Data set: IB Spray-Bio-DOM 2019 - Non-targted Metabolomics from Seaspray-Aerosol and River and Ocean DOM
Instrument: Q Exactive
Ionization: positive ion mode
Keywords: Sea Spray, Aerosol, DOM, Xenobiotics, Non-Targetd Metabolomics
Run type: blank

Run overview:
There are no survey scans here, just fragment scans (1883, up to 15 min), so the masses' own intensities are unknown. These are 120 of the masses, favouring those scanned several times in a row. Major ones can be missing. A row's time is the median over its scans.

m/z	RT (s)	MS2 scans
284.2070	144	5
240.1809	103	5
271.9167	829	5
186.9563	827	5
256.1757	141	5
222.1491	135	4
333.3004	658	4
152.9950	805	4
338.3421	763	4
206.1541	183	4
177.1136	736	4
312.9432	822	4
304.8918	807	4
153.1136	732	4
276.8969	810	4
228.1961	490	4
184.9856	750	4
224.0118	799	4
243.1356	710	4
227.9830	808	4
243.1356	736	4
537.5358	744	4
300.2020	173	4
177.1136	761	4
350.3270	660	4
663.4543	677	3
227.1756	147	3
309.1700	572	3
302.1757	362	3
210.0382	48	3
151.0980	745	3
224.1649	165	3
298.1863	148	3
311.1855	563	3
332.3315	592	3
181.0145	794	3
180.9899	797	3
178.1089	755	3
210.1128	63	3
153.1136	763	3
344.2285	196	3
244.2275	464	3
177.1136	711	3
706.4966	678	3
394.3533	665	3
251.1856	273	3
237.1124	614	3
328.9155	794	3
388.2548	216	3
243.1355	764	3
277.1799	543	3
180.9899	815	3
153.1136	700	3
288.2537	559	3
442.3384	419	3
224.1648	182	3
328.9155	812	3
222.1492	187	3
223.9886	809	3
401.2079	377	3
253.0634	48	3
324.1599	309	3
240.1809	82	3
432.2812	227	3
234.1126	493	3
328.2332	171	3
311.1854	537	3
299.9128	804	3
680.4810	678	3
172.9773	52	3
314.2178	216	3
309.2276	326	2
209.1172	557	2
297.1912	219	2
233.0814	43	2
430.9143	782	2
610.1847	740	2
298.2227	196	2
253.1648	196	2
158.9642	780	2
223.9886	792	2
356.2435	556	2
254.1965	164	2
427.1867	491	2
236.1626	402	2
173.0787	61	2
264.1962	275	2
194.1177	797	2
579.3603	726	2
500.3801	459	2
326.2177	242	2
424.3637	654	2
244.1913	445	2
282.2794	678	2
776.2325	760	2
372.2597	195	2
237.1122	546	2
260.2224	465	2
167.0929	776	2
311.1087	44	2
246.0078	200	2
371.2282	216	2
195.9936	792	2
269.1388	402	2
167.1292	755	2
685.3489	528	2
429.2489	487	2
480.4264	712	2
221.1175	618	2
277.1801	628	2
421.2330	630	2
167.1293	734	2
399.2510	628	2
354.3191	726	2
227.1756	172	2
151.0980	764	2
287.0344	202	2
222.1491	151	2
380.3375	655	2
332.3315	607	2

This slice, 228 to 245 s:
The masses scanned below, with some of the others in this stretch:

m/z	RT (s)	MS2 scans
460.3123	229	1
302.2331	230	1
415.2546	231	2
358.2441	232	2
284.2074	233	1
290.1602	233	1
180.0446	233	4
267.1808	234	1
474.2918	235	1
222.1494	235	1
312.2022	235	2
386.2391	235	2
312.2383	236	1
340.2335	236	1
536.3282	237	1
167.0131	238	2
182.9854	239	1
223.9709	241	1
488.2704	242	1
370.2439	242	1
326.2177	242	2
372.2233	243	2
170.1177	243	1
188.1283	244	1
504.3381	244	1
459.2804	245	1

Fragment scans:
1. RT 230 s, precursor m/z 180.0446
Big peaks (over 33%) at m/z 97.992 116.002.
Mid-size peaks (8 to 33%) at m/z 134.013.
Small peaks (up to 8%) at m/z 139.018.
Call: Reads as calcium adduct ion (CaC6H10N3O+). Estimated probability 0.90.

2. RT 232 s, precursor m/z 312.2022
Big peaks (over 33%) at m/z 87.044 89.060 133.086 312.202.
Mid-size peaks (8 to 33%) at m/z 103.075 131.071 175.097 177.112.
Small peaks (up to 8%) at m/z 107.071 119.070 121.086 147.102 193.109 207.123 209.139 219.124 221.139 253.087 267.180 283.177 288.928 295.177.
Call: Ion C13H30NO7+, likely [M+NH4]+ of C13H26O7; structure open. Estimated probability 0.80.
Fragment ions:
87.044 = C4H7O2+
89.060 = C4H9O2+
103.075 = C5H11O2+
107.071 = C4H11O3+
131.071 = C6H11O3+
133.086 = C6H13O3+
177.112 = C8H17O4+
207.123 = C9H19O5+
209.139 = C9H21O5+
219.124 = C10H19O5+
312.202 = C13H30NO7+ (precursor)
Candidates for C13H26O7 [M+NH4]+, with the chance of each:
COCCOCCOCCOCCOCCC(=O)OC, p=0.29
OCCOCCOCCOCCOCCOCC1CO1, p=0.04
COCCOCCOCCOCCOCCOCC=O, p=0.04
none of these, p=0.63

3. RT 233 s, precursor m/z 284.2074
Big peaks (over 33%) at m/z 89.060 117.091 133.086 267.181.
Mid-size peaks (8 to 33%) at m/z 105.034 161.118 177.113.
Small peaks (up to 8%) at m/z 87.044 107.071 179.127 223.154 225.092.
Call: [M+NH4]+ of C12H26O6; best candidate, uncertain: 3,6,9,12,15-Pentaoxaheptadecan-1-ol, CCOCCOCCOCCOCCOCCO. Estimated probability 0.60. Class: Organooxygen compounds.
Fragment ions:
89.060 = C4H9O2+
105.034 = C7H5O+
117.091 = C6H13O2+
133.086 = C6H13O3+
223.154 = C10H23O5+ (loss of C2H7NO)
267.181 = C12H27O6+ (loss of NH3)
Candidates for C12H26O6 [M+NH4]+, with the chance of each:
3,6,9,12,15-Pentaoxaheptadecan-1-ol, CCOCCOCCOCCOCCOCCO, p=0.60
none of these, p=0.40

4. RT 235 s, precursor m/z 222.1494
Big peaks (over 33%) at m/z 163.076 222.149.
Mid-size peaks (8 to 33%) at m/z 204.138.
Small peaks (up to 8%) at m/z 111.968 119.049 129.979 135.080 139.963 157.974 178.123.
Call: Composition C13H20NO2+; not identified further. Estimated probability 0.99.
Fragment ions:
135.080 = C9H11O+ (loss of C4H9NO)
163.076 = C10H11O2+ (loss of C3H9N)
204.138 = C13H18NO+ (loss of H2O)
222.149 = C13H20NO2+ (precursor)

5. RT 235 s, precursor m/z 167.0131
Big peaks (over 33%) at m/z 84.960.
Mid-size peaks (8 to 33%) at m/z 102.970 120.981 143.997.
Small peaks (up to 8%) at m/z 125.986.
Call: Reads as inorganic or metal-containing ion. Estimated probability 0.80.

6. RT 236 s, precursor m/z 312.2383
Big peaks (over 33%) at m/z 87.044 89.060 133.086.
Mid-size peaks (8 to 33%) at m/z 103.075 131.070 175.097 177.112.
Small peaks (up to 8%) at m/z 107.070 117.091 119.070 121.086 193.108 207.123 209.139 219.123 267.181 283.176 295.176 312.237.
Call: Ion C14H34NO6+, likely [M+NH4]+ of C14H30O6; structure open. Estimated probability 0.74.
Fragment ions:
87.044 = C4H7O2+
89.060 = C4H9O2+
103.075 = C5H11O2+
107.070 = C4H11O3+
117.091 = C6H13O2+
131.070 = C6H11O3+
133.086 = C6H13O3+
209.139 = C9H21O5+
267.181 = C12H27O6+ (loss of C2H7N)
312.237 = C14H34NO6+ (precursor)

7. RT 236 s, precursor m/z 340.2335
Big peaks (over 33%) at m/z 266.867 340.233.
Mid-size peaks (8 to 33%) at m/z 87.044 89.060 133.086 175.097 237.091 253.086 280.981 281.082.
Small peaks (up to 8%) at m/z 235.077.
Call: Composition C15H34NO7+; not identified further. This ion alone may not settle the call.

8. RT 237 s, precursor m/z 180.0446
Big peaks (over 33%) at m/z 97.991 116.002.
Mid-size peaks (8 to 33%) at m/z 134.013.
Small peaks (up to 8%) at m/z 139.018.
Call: Reads as calcium adduct ion (CaC6H10N3O+). Estimated probability 0.90.

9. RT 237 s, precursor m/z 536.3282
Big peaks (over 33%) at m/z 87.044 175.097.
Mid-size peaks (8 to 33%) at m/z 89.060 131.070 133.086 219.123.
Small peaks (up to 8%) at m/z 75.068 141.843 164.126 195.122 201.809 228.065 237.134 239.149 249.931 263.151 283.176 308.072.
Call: Ion C22H50NO13+, likely [M+NH4]+ of C22H46O13; structure open. A better scan would help confirm this. Estimated probability 0.78.
Fragment ions:
87.044 = C4H7O2+
89.060 = C4H9O2+
131.070 = C6H11O3+
133.086 = C6H13O3+
175.097 = C8H15O4+
195.122 = C8H19O5+
219.123 = C10H19O5+
237.134 = C10H21O6+
239.149 = C10H23O6+
283.176 = C12H27O7+

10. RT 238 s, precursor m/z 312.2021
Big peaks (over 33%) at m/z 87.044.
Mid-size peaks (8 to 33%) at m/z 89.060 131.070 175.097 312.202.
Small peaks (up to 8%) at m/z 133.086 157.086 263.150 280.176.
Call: Ion C13H30NO7+, likely [M+NH4]+ of C13H26O7; structure open. Estimated probability 0.99. Class: Organooxygen compounds.
Fragment ions:
87.044 = C4H7O2+
89.060 = C4H9O2+
131.070 = C6H11O3+
133.086 = C6H13O3+
263.150 = C12H23O6+
312.202 = C13H30NO7+ (precursor)
Candidates for C13H26O7 [M+NH4]+, with the chance of each:
COCCOCCOCCOCCOCCOC(C)=O, p=0.18
2-methoxy-1,4,7,10,13,16-hexaoxacyclooctadecane, COC1COCCOCCOCCOCCOCCO1, p=0.07
COCCOCCOCCOCCOCCOCC=O, p=0.03
none of these, p=0.72

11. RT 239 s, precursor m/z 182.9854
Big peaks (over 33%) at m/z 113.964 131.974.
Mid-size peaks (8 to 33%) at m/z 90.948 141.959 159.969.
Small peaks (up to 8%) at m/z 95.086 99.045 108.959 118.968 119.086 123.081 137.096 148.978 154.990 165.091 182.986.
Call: Reads as inorganic or metal-containing ion. A better scan would help confirm this. Estimated probability 0.78.

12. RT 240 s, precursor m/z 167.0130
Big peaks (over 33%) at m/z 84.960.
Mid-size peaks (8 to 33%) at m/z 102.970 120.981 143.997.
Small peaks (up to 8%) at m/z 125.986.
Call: Reads as inorganic or metal-containing ion. Estimated probability 0.80.

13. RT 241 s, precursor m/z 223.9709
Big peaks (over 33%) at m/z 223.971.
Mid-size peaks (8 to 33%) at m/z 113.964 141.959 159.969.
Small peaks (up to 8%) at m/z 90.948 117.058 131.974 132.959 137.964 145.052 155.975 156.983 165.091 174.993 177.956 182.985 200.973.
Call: Reads as inorganic or metal-containing ion. Estimated probability 0.80.

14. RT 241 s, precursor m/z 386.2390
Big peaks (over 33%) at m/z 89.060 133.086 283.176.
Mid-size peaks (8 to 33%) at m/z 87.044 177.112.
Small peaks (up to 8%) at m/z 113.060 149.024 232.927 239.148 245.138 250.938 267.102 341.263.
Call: Ion C16H36NO9+, likely [M+NH4]+ of C16H32O9; structure open. Estimated probability 0.93.
Fragment ions:
87.044 = C4H7O2+
89.060 = C4H9O2+
133.086 = C6H13O3+
177.112 = C8H17O4+
283.176 = C12H27O7+
Candidates for C16H32O9 [M+NH4]+, with the chance of each:
COC(=O)CCOCCOCCOCCOCCOCCOCCO, p=0.13
none of these, p=0.87

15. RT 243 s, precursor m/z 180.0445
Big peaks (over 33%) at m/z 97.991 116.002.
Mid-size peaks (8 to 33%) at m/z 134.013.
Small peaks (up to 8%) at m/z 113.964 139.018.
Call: Reads as calcium adduct ion (CaC6H10N3O+). Estimated probability 0.90.

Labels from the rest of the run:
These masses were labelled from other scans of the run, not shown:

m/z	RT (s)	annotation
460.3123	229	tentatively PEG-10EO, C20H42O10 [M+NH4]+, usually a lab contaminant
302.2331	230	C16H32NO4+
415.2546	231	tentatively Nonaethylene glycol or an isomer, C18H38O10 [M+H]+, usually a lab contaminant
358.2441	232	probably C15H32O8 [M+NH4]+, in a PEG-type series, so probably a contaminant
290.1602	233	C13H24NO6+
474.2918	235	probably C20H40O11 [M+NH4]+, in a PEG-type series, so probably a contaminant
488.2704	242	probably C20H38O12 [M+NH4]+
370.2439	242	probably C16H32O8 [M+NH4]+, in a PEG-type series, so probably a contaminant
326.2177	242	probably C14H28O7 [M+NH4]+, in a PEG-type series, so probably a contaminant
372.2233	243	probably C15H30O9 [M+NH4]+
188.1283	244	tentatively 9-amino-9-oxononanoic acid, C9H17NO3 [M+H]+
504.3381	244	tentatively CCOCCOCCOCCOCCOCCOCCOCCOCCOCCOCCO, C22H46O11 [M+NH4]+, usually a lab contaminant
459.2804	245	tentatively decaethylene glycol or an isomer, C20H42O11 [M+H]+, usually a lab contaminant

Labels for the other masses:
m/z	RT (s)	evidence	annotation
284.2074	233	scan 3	tentatively 3,6,9,12,15-Pentaoxaheptadecan-1-ol, C12H26O6 [M+NH4]+, usually a lab contaminant
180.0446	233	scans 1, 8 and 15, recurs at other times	probably a calcium adduct ion (perhaps background, or a peak's tail)
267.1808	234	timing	probably [M+H]+ of the molecule that gives 284.2074 (tentatively 3,6,9,12,15-Pentaoxaheptadecan-1-ol), usually a lab contaminant
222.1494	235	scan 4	C13H20NO2+
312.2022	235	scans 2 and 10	probably C13H26O7 [M+NH4]+, in a PEG-type series, so probably a contaminant
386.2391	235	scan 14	probably C16H32O9 [M+NH4]+, in a PEG-type series, so probably a contaminant
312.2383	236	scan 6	probably C14H30O6 [M+NH4]+
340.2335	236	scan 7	probably C15H34NO7+
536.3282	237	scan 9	probably C22H46O13 [M+NH4]+, in a PEG-type series, so probably a contaminant
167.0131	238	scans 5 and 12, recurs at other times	probably an inorganic or metal-containing ion (perhaps background, or a peak's tail)
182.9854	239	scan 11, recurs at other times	probably an inorganic or metal-containing ion (perhaps background, or a peak's tail)
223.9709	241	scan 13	probably an inorganic or metal-containing ion
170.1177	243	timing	probably [M+H-H2O]+ of the molecule that gives 188.1283 (tentatively 9-amino-9-oxononanoic acid)

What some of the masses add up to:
- At 233 s, 2 masses probably come from one molecule, tentatively 3,6,9,12,15-Pentaoxaheptadecan-1-ol (C12H26O6), usually a lab contaminant: 284.2074 [M+NH4]+ and 267.1808 [M+H]+.
- At 244 s, 2 masses probably come from one molecule, tentatively 9-amino-9-oxononanoic acid (C9H17NO3): 188.1283 [M+H]+ and 170.1177 [M+H-H2O]+.